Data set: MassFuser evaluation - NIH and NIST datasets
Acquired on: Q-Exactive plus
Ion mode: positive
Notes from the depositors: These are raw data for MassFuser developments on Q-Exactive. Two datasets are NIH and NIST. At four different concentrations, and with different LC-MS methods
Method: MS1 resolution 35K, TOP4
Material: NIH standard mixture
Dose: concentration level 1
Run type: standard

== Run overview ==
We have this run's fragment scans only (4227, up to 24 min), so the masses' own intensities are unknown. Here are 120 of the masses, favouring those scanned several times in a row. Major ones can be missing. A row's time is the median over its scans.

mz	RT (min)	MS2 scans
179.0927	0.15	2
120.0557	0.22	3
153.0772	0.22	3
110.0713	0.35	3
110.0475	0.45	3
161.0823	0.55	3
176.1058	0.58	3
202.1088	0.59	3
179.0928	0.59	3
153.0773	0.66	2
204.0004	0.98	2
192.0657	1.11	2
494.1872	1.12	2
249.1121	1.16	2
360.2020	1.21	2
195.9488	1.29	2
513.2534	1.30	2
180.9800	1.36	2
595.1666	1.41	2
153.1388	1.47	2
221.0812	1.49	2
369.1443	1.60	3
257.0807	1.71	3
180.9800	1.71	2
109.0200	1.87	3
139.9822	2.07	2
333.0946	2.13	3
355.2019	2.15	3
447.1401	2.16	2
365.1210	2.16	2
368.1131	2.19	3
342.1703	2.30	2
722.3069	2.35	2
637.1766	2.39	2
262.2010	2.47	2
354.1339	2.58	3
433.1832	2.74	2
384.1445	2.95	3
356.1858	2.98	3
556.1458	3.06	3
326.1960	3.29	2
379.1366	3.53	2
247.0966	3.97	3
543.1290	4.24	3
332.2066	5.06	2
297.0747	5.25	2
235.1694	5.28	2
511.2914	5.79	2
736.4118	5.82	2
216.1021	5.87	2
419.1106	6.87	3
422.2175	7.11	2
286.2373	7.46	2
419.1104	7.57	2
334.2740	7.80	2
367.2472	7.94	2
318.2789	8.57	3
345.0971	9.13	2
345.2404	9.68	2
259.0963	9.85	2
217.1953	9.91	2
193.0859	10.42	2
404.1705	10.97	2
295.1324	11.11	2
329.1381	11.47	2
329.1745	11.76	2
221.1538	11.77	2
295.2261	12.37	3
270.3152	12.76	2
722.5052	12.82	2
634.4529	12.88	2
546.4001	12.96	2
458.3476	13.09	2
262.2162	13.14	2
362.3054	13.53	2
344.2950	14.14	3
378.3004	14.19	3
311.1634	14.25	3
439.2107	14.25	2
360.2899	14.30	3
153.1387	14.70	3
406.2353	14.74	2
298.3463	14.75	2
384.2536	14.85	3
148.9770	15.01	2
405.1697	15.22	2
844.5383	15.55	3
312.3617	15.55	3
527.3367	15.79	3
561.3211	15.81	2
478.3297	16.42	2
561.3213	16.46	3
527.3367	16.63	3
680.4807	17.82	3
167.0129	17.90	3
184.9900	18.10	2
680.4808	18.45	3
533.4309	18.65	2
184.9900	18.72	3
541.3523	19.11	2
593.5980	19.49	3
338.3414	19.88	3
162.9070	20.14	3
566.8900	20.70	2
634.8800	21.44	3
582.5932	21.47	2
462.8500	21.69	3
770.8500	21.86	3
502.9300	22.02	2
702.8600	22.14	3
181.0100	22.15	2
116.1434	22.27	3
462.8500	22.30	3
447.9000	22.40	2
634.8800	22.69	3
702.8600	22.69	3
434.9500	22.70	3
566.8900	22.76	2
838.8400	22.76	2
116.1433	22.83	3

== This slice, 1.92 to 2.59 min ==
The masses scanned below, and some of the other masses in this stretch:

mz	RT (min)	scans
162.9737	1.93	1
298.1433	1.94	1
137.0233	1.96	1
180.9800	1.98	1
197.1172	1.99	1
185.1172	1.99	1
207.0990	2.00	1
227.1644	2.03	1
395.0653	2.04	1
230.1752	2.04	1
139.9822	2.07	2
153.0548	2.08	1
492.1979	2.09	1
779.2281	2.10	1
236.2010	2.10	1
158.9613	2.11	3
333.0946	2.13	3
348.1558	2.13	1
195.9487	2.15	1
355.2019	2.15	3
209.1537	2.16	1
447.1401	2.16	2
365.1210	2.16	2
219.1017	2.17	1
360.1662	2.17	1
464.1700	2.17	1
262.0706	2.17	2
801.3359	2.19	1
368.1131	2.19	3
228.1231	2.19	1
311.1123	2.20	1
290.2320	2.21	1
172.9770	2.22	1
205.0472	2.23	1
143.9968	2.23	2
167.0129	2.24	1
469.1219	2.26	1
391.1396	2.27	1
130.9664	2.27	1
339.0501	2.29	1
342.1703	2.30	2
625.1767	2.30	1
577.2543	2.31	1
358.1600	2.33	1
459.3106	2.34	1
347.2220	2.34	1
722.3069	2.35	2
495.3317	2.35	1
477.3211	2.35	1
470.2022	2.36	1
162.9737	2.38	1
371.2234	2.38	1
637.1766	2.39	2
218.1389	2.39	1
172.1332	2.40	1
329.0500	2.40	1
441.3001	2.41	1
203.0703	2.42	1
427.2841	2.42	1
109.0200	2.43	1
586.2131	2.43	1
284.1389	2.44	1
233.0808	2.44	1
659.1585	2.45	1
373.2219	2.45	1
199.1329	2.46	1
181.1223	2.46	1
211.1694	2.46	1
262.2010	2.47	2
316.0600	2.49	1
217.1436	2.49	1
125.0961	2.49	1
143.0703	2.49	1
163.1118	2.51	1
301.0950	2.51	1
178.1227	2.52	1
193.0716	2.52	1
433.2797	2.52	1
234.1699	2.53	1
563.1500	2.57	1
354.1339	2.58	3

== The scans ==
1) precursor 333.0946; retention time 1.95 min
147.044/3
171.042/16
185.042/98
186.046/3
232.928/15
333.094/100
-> C15H18NaO7+; most likely C15H18O7 as [M+Na]+. No structure assigned. Estimated probability 0.98.
Chance of each structure for C15H18O7 [M+Na]+:
1-O-trans-cinnamoyl-beta-D-glucopyranose, O=C(C=Cc1ccccc1)OC1OC(CO)C(O)C(O)C1O 0.30
something else 0.70

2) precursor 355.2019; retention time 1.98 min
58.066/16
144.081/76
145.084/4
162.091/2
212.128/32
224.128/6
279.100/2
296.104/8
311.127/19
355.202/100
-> Level 3: C21H26N2O3 | [M+H]+ | Yohimbine or isomer | COC(=O)C1C(O)CCC2CN3CCc4c([nH]c5ccccc45)C3CC21

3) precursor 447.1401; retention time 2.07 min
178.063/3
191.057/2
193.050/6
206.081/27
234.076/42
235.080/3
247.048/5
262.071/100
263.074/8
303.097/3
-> [M+H]+ of Trichodermamide C (C21H22N2O9); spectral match. COc1ccc2cc(N(C)C(=O)C3=NOC4C(O)C=CC(O)C4(O)C3)c(=O)oc2c1OC

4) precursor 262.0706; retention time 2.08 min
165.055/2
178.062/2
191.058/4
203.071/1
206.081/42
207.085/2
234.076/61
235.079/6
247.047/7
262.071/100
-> Composition C13H12NO5+; not identified further. Estimated probability 0.98.

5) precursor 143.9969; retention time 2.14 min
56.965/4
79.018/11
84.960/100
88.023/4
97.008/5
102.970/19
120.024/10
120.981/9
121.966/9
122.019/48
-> Likely inorganic or metal-containing ion. A better scan would help confirm this. Estimated probability 0.78.

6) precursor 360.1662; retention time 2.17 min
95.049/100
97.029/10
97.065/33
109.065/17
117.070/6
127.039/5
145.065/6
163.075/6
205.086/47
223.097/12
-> C16H22O8, seen as [M+NH4]+. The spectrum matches [(E)-3-acetyloxy-6,7-dihydroxy-7-(6-oxo-2,3-dihydropyran-2-yl)hept-4-en-2-yl] acetate, CC(=O)OC(C)C(C=CC(O)C(O)C1CC=CC(=O)O1)OC(C)=O (MSI level 2).

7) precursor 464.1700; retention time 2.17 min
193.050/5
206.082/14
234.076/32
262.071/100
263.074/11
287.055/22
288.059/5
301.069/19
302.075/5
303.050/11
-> Tentative formulas, best first: C18H30N3O9S+, score 0.32.

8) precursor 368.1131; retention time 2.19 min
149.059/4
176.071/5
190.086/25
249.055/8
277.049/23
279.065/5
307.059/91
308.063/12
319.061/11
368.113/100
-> Level 2: Bicuculline | C20H17NO6 | [M+H]+ | C1Cc2cc3c(cc2C(C2OC(=O)c4c2ccc2c4OCO2)N1C)OCO3

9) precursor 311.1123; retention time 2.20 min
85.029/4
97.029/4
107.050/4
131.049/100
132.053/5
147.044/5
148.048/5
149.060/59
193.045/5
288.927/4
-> This mass peaks at the same time as that of scan 1, and together they fit one molecule, C15H18O7, as [M+Na]+ there and [M+H]+ here. So this ion is probably C15H19O7+.
Chance of each structure for C15H18O7 [M+H]+:
1-O-trans-cinnamoyl-beta-D-glucopyranose, O=C(C=Cc1ccccc1)OC1OC(CO)C(O)C(O)C1O 0.26
t-Cinnamoyl glucose, O=C(C=Cc1ccccc1)OCC1OC(O)C(O)C(O)C1O 0.05
something else 0.69

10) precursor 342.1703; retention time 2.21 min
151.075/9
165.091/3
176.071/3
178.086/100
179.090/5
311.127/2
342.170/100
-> Peaks explained: 178.086 C10H12NO2+, 151.075 C9H11O2+. Composition C20H24NO4+; not identified further. Estimated probability 1.00.

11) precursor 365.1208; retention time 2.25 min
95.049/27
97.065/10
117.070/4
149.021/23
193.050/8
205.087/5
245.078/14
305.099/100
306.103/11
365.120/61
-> Appears at about the same time as scan 6, and the two masses fit one molecule, C16H22O8, as [M+NH4]+ there and [M+Na]+ here. Fragments: 305.099 C14H18NaO6+, 149.021 C6H6NaO3+, 95.049 C6H7O+. Neutral formula C16H22O8 ([M+Na]+); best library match [(E)-3-acetyloxy-6,7-dihydroxy-7-(6-oxo-2,3-dihydropyran-2-yl)hept-4-en-2-yl] acetate, SMILES CC(=O)OC(C)C(C=CC(O)C(O)C1CC=CC(=O)O1)OC(C)=O.

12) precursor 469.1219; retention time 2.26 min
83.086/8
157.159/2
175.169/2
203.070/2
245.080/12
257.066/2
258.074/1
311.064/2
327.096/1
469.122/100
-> [M+Na]+ of C21H22N2O9; best candidate, uncertain: Trichodermamide C, COc1ccc2cc(N(C)C(=O)C3=NOC4C(O)C=CC(O)C4(O)C3)c(=O)oc2c1OC. Estimated probability 0.70.
Chance of each structure for C21H22N2O9 [M+Na]+:
Trichodermamide C, COc1ccc2cc(N(C)C(=O)C3=NOC4C(O)C=CC(O)C4(O)C3)c(=O)oc2c1OC 0.70
something else 0.30

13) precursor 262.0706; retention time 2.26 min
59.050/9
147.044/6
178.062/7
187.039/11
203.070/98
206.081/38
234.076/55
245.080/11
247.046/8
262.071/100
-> Tentative composition C13H12NO5+. A better scan would help confirm this. Estimated probability 0.87.

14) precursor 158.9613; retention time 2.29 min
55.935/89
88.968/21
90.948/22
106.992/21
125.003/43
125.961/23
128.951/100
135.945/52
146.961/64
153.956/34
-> Likely salt cluster ion. Estimated probability 0.80.

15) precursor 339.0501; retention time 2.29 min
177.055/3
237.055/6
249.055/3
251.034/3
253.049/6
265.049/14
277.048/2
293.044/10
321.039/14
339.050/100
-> C18H11O7+; most likely C18H10O7 as [M+H]+. No structure assigned. Estimated probability 0.91.

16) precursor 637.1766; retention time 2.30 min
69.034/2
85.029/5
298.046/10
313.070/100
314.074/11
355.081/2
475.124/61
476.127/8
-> Level 2: Germanasim E | C29H32O16 | [M+H]+ | COc1c2c(cc3occ(-c4ccc(OC5OC(COC6OC(CO)C(O)C(O)C6O)C(O)C(O)C5O)cc4)c(=O)c13)OCO2 Stereochemistry is not determined.

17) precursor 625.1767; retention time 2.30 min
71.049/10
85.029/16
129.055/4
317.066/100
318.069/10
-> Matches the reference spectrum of isorhamnetin-3-O-rutinoside. Formula C28H32O16, ion [M+H]+, structure Oc1ccc(-c2oc3cc(O)cc(O)c3c(=O)c2OC2OC(COC3OC(C)C(O)C(O)C3O)C(O)C(O)C2O)cc1OC. Isomers are not excluded.

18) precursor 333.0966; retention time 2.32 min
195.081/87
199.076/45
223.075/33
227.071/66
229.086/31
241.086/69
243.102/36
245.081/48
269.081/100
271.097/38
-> C17H17O7+; most likely C17H16O7 as [M+H]+. No structure assigned. Estimated probability 0.93.
Chance of each structure for C17H16O7 [M+H]+:
CC1=CC(=O)c2c(O)c3c(c(O)c2C1=O)C(C)OC(CC(=O)O)C3 0.10
something else 0.90

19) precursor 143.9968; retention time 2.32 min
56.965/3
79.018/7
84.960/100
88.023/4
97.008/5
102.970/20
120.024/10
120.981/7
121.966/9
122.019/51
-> Likely inorganic or metal-containing ion. A better scan would help confirm this. Estimated probability 0.78.

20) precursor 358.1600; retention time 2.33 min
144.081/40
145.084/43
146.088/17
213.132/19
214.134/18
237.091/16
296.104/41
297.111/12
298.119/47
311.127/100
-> Fragments with one fitting formula: 144.081 C10H10N+.

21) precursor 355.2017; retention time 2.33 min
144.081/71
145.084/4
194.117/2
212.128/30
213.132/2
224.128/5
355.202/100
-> Peaks explained: 212.128 C11H18NO3+, 144.081 C10H10N+. [M+H]+, C21H26N2O3, COC(=O)C1C(O)CCC2CN3CCc4c([nH]c5ccccc45)C3CC21, Yohimbine [level 2]

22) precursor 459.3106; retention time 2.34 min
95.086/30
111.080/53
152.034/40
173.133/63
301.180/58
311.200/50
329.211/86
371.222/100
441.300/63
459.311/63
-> Composition C28H43O5+; not identified further. Estimated probability 1.00. Class: Steroids and steroid derivatives.

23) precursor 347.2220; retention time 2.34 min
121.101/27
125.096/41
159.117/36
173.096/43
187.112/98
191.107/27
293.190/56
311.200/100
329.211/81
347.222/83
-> Peaks explained: 329.211 C21H29O3+, 311.200 C21H27O2+, 293.190 C21H25O+, 187.112 C13H15O+, 173.096 C12H13O+, 159.117 C12H15+. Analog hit: Canrenoic acid | CC12CCC(=O)C=C1C=CC1C2CCC2(C)C1CCC2(O)CCC(=O)O | [M+H]+ | delta -12.0000 | -C. Formula C21H30O4, [M+H]+. Treat the relationship as a lead only.

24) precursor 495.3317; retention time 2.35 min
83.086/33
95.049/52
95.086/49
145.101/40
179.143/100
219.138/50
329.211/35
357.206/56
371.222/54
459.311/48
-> Level 2: C28H46O7 | [M+H]+ | CC(CC(O)C(C)(O)C1CCC2(O)C3=C(CCC12C)C1(C)CC(O)C(O)CC1C(=O)C3)C(C)(C)O

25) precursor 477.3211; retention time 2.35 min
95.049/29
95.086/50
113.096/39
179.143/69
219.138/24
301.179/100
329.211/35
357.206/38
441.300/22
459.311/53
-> Comes out with scan 24, and the two masses fit one molecule, C28H46O7, as [M+H]+ there and [M+H-H2O]+ here. So this ion is probably C28H45O6+.

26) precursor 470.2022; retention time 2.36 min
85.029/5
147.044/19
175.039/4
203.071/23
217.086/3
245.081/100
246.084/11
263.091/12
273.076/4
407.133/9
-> Assigned product ions: 263.091 C14H15O5+, 245.081 C14H13O4+, 203.071 C12H11O3+, 147.044 C9H7O2+. C22H32NO10+; most likely C22H28O10 as [M+NH4]+. No structure assigned. Estimated probability 0.76.

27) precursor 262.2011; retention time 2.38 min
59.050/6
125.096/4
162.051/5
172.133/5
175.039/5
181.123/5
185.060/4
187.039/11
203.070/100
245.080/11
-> Composition C13H28NO4+; not identified further. A better scan would help confirm this. Some main peaks are unassigned, so the spectrum may be mixed.

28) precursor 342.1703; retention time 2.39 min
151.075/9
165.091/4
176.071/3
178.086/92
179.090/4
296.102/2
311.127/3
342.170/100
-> Composition C20H24NO4+; not identified further. Estimated probability 1.00. Class: Protoberberine alkaloids and derivatives.

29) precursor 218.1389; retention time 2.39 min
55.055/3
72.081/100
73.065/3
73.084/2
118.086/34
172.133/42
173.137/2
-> Composition C10H20NO4+; not identified further. Estimated probability 1.00.

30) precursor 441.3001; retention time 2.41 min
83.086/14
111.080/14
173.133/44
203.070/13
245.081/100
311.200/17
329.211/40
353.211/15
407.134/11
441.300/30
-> Tentative composition C28H41O4+. Estimated probability 0.87.

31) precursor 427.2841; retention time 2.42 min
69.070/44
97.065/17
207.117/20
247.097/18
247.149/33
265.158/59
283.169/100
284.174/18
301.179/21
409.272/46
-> Assigned product ions: 283.169 C19H23O2+, 265.158 C19H21O+. Composition C27H39O4+; not identified further. Estimated probability 0.96.

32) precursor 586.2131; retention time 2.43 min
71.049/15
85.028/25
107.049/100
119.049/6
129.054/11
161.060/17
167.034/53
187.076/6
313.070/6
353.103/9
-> C26H36NO14+; most likely C26H32O14 as [M+NH4]+. No structure assigned. Estimated probability 0.98.

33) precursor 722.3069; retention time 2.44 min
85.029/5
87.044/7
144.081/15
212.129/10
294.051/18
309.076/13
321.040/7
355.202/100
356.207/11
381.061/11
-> Fragments with one fitting formula: 144.081 C10H10N+, 87.044 C4H7O2+, 85.029 C4H5O2+.

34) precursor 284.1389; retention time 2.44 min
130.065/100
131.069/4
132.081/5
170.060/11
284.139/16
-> cyclo(L-Trp-L-Pro), C16H17N3O2, [M+H]+, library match (level 2). SMILES O=C1NC(Cc2c[nH]c3ccccc23)C(=O)N2CCCC12

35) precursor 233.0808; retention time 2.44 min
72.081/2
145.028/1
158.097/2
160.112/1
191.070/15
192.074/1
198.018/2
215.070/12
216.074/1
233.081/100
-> Composition C13H13O4+; not identified further. Possibly formed in the source. Estimated probability 1.00.

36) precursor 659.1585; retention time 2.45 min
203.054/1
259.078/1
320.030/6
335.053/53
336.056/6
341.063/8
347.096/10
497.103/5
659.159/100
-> Appears at about the same time as scan 16, and together they fit one molecule, C29H32O16, as [M+H]+ there and [M+Na]+ here. That would make the ion C29H32NaO16+.

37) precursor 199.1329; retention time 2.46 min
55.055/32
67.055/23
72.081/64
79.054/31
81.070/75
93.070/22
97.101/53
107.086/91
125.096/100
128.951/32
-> Composition C11H19O3+; not identified further. Estimated probability 1.00.

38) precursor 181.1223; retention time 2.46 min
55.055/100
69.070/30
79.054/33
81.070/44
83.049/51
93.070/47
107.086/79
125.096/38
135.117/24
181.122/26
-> Composition C11H17O2+; not identified further. Estimated probability 1.00.

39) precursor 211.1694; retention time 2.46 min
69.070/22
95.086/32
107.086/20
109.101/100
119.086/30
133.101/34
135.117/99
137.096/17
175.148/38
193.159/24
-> Peaks explained: 175.148 C13H19+, 135.117 C10H15+, 109.101 C8H13+. Composition C13H23O2+; not identified further. Estimated probability 1.00.

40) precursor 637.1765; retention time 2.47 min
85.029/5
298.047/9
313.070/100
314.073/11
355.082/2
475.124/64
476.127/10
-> [M+H]+, C29H32O16, c12cc3occ(-c4ccc(OC5OC(COC6OC(CO)C(O)C(O)C6O)C(O)C(O)C5O)cc4)c(=O)c3c(OC)c1OCO2, Germanasim E [level 2] Isomers are not excluded.

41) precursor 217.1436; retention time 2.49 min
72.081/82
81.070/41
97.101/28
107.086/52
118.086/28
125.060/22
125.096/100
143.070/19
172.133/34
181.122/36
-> Composition C11H21O4+; not identified further. Estimated probability 1.00.

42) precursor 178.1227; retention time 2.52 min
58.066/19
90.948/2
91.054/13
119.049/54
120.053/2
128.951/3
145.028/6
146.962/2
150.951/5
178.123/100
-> Peaks explained: 119.049 C8H7O+, 58.066 C3H8N+. Composition C11H16NO+; not identified further. Estimated probability 1.00.
Chance of each structure for C11H16NO [M]+:
(3-formylphenyl)methyl-trimethylazanium, C[N+](C)(C)Cc1cccc(C=O)c1 0.34
(2-formylphenyl)methyl-trimethylazanium, C[N+](C)(C)Cc1ccccc1C=O 0.27
trimethyl(phenacyl)azanium, C[N+](C)(C)CC(=O)c1ccccc1 0.16
(4-formylphenyl)methyl-trimethylazanium, C[N+](C)(C)Cc1ccc(C=O)cc1 0.04
something else 0.19

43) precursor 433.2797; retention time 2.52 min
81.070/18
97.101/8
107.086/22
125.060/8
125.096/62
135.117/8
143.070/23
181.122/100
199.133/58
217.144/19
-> Assigned ions: 199.133 C11H19O3+, 181.122 C11H17O2+, 125.096 C8H13O+. Composition C22H41O8+; not identified further. Estimated probability 1.00.

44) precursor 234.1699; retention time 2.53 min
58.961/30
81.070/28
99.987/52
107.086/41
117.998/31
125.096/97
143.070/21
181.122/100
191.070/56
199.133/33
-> Fragments: 199.133 C11H19O3+, 181.122 C11H17O2+, 125.096 C8H13O+, 107.086 C8H11+, 81.070 C6H9+. [M+NH4]+ of C11H20O4; a weak lead is CCC(O)CC1CCC(C(C)C(=O)O)O1 or something close to it. Estimated probability 0.54.
Chance of each structure for C11H20O4 [M+NH4]+:
CCC(O)CC1CCC(C(C)C(=O)O)O1 0.38
4-hydroxy-6-[(2R)-2-hydroxybutyl]-3,5-dimethyloxan-2-one, CCC(O)CC1OC(=O)C(C)C(O)C1C 0.12
4-hydroxy-7-[(2R)-2-hydroxybutyl]-3-methyloxepan-2-one, CCC(O)CC1CCC(O)C(C)C(=O)O1 0.04
something else 0.46

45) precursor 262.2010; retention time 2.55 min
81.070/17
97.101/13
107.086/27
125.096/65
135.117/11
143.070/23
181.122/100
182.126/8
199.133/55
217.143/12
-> C13H28NO4+; most likely C13H24O4 as [M+NH4]+. No structure assigned. Estimated probability 0.99.
Chance of each structure for C13H24O4 [M+NH4]+:
ethyl homononactate, CCOC(=O)C(C)C1CCC(CC(O)CC)O1 0.45
something else 0.55

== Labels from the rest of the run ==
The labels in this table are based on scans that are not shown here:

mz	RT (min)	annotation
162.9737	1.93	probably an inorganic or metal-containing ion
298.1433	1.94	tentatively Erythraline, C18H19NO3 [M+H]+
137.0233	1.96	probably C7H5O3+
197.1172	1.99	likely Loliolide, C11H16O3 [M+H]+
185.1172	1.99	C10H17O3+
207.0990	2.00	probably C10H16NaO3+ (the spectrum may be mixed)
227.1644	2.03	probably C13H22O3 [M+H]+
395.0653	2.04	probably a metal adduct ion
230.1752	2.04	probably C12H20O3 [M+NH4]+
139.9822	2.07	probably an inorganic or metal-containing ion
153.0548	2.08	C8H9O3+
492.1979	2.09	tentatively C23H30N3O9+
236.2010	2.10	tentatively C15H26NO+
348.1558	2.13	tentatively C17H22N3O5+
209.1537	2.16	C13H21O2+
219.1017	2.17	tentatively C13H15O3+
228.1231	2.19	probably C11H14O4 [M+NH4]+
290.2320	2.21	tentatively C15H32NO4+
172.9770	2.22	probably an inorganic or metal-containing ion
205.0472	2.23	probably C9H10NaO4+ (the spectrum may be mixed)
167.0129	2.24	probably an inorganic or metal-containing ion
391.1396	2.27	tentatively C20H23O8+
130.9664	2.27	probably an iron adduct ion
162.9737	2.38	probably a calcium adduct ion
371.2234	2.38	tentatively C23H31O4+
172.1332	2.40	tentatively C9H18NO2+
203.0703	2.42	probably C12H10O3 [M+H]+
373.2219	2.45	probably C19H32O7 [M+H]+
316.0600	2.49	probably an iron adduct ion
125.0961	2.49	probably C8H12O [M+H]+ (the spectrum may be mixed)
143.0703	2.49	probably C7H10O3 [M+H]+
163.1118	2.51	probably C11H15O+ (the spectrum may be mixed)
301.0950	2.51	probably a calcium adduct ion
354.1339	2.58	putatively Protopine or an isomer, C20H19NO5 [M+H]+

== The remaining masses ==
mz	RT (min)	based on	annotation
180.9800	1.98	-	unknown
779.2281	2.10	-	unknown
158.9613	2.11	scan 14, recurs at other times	probably a salt cluster ion (perhaps background, or a peak's tail)
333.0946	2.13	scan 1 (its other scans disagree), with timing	probably [M+Na]+ of the molecule that gives 311.1123 (C15H18O7)
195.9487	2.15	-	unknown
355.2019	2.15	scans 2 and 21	putatively Yohimbine, C21H26N2O3 [M+H]+
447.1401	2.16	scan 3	putatively Trichodermamide C, C21H22N2O9 [M+H]+
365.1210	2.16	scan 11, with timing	probably [M+Na]+ of the molecule that gives 360.1662 (C16H22O8)
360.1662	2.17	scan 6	putatively [(E)-3-acetyloxy-6,7-dihydroxy-7-(6-oxo-2,3-dihydropyran-2-yl)hept-4-en-2-yl] acetate, C16H22O8 [M+NH4]+
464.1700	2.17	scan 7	unknown
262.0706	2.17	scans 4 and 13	C13H12NO5+
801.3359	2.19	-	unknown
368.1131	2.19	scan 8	putatively Bicuculline, C20H17NO6 [M+H]+
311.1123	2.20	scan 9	probably C15H18O7 [M+H]+
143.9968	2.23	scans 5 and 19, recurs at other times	probably an inorganic or metal-containing ion (perhaps background, or a peak's tail)
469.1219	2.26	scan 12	tentatively Trichodermamide C, C21H22N2O9 [M+Na]+
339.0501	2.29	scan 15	probably C18H10O7 [M+H]+
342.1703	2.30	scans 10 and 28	C20H24NO4+
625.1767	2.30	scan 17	putatively isorhamnetin-3-O-rutinoside or an isomer, C28H32O16 [M+H]+
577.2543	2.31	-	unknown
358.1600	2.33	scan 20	unknown
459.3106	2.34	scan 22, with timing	probably [M+H-2H2O]+ of the molecule that gives 495.3317 (C28H46O7)
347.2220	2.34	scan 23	probably C21H30O4 [M+H]+
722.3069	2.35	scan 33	unknown
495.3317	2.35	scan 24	putatively CC(CC(O)C(C)(O)C1CCC2(O)C3=C(CCC12C)C1(C)CC(O)C(O)CC1C(=O)C3)C(C)(C)O, C28H46O7 [M+H]+
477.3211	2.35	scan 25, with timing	probably [M+H-H2O]+ of the molecule that gives 495.3317 (C28H46O7)
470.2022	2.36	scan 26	probably C22H28O10 [M+NH4]+
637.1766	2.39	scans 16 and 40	putatively Germanasim E or an isomer, C29H32O16 [M+H]+
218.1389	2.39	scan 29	C10H20NO4+
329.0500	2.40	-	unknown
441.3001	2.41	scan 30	tentatively C28H41O4+
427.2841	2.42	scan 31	C27H39O4+
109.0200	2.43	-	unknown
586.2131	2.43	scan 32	probably C26H32O14 [M+NH4]+
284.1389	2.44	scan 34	putatively cyclo(L-Trp-L-Pro), C16H17N3O2 [M+H]+
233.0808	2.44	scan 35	C13H13O4+
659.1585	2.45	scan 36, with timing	probably [M+Na]+ of the molecule that gives 637.1766 (putatively Germanasim E or an isomer)
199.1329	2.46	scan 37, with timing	probably [M+H-H2O]+ of the molecule that gives 234.1699 (tentatively CCC(O)CC1CCC(C(C)C(=O)O)O1 or an isomer)
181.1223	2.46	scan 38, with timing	probably [M+H-2H2O]+ of the molecule that gives 234.1699 (tentatively CCC(O)CC1CCC(C(C)C(=O)O)O1 or an isomer)
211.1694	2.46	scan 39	C13H23O2+
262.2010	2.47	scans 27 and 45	probably C13H24O4 [M+NH4]+
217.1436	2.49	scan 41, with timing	probably [M+H]+ of the molecule that gives 234.1699 (tentatively CCC(O)CC1CCC(C(C)C(=O)O)O1 or an isomer)
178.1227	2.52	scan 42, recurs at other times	C11H16NO+ (perhaps background, or a peak's tail)
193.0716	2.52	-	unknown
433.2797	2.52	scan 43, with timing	probably [2M+H]+ of the molecule that gives 234.1699 (tentatively CCC(O)CC1CCC(C(C)C(=O)O)O1 or an isomer)
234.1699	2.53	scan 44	tentatively CCC(O)CC1CCC(C(C)C(=O)O)O1 or an isomer, C11H20O4 [M+NH4]+
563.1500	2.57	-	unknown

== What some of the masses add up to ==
- At 2.17 min, 2 masses probably come from one molecule, putatively [(E)-3-acetyloxy-6,7-dihydroxy-7-(6-oxo-2,3-dihydropyran-2-yl)hept-4-en-2-yl] acetate (C16H22O8): 360.1662 [M+NH4]+ and 365.1210 [M+Na]+.
- At 2.20 min, 2 masses probably come from one molecule, C15H18O7: 311.1123 [M+H]+ and 333.0946 [M+Na]+.
- At 2.35 min, 3 masses probably come from one molecule, putatively CC(CC(O)C(C)(O)C1CCC2(O)C3=C(CCC12C)C1(C)CC(O)C(O)CC1C(=O)C3)C(C)(C)O (C28H46O7): 495.3317 [M+H]+, 477.3211 [M+H-H2O]+ and 459.3106 [M+H-2H2O]+.
- At 2.39 min, 2 masses probably come from one molecule, putatively Germanasim E or an isomer (C29H32O16): 637.1766 [M+H]+ and 659.1585 [M+Na]+.
- At 2.53 min, 5 masses probably come from one molecule, tentatively CCC(O)CC1CCC(C(C)C(=O)O)O1 or an isomer (C11H20O4): 234.1699 [M+NH4]+, 217.1436 [M+H]+, 199.1329 [M+H-H2O]+, 181.1223 [M+H-2H2O]+ and 433.2797 [2M+H]+.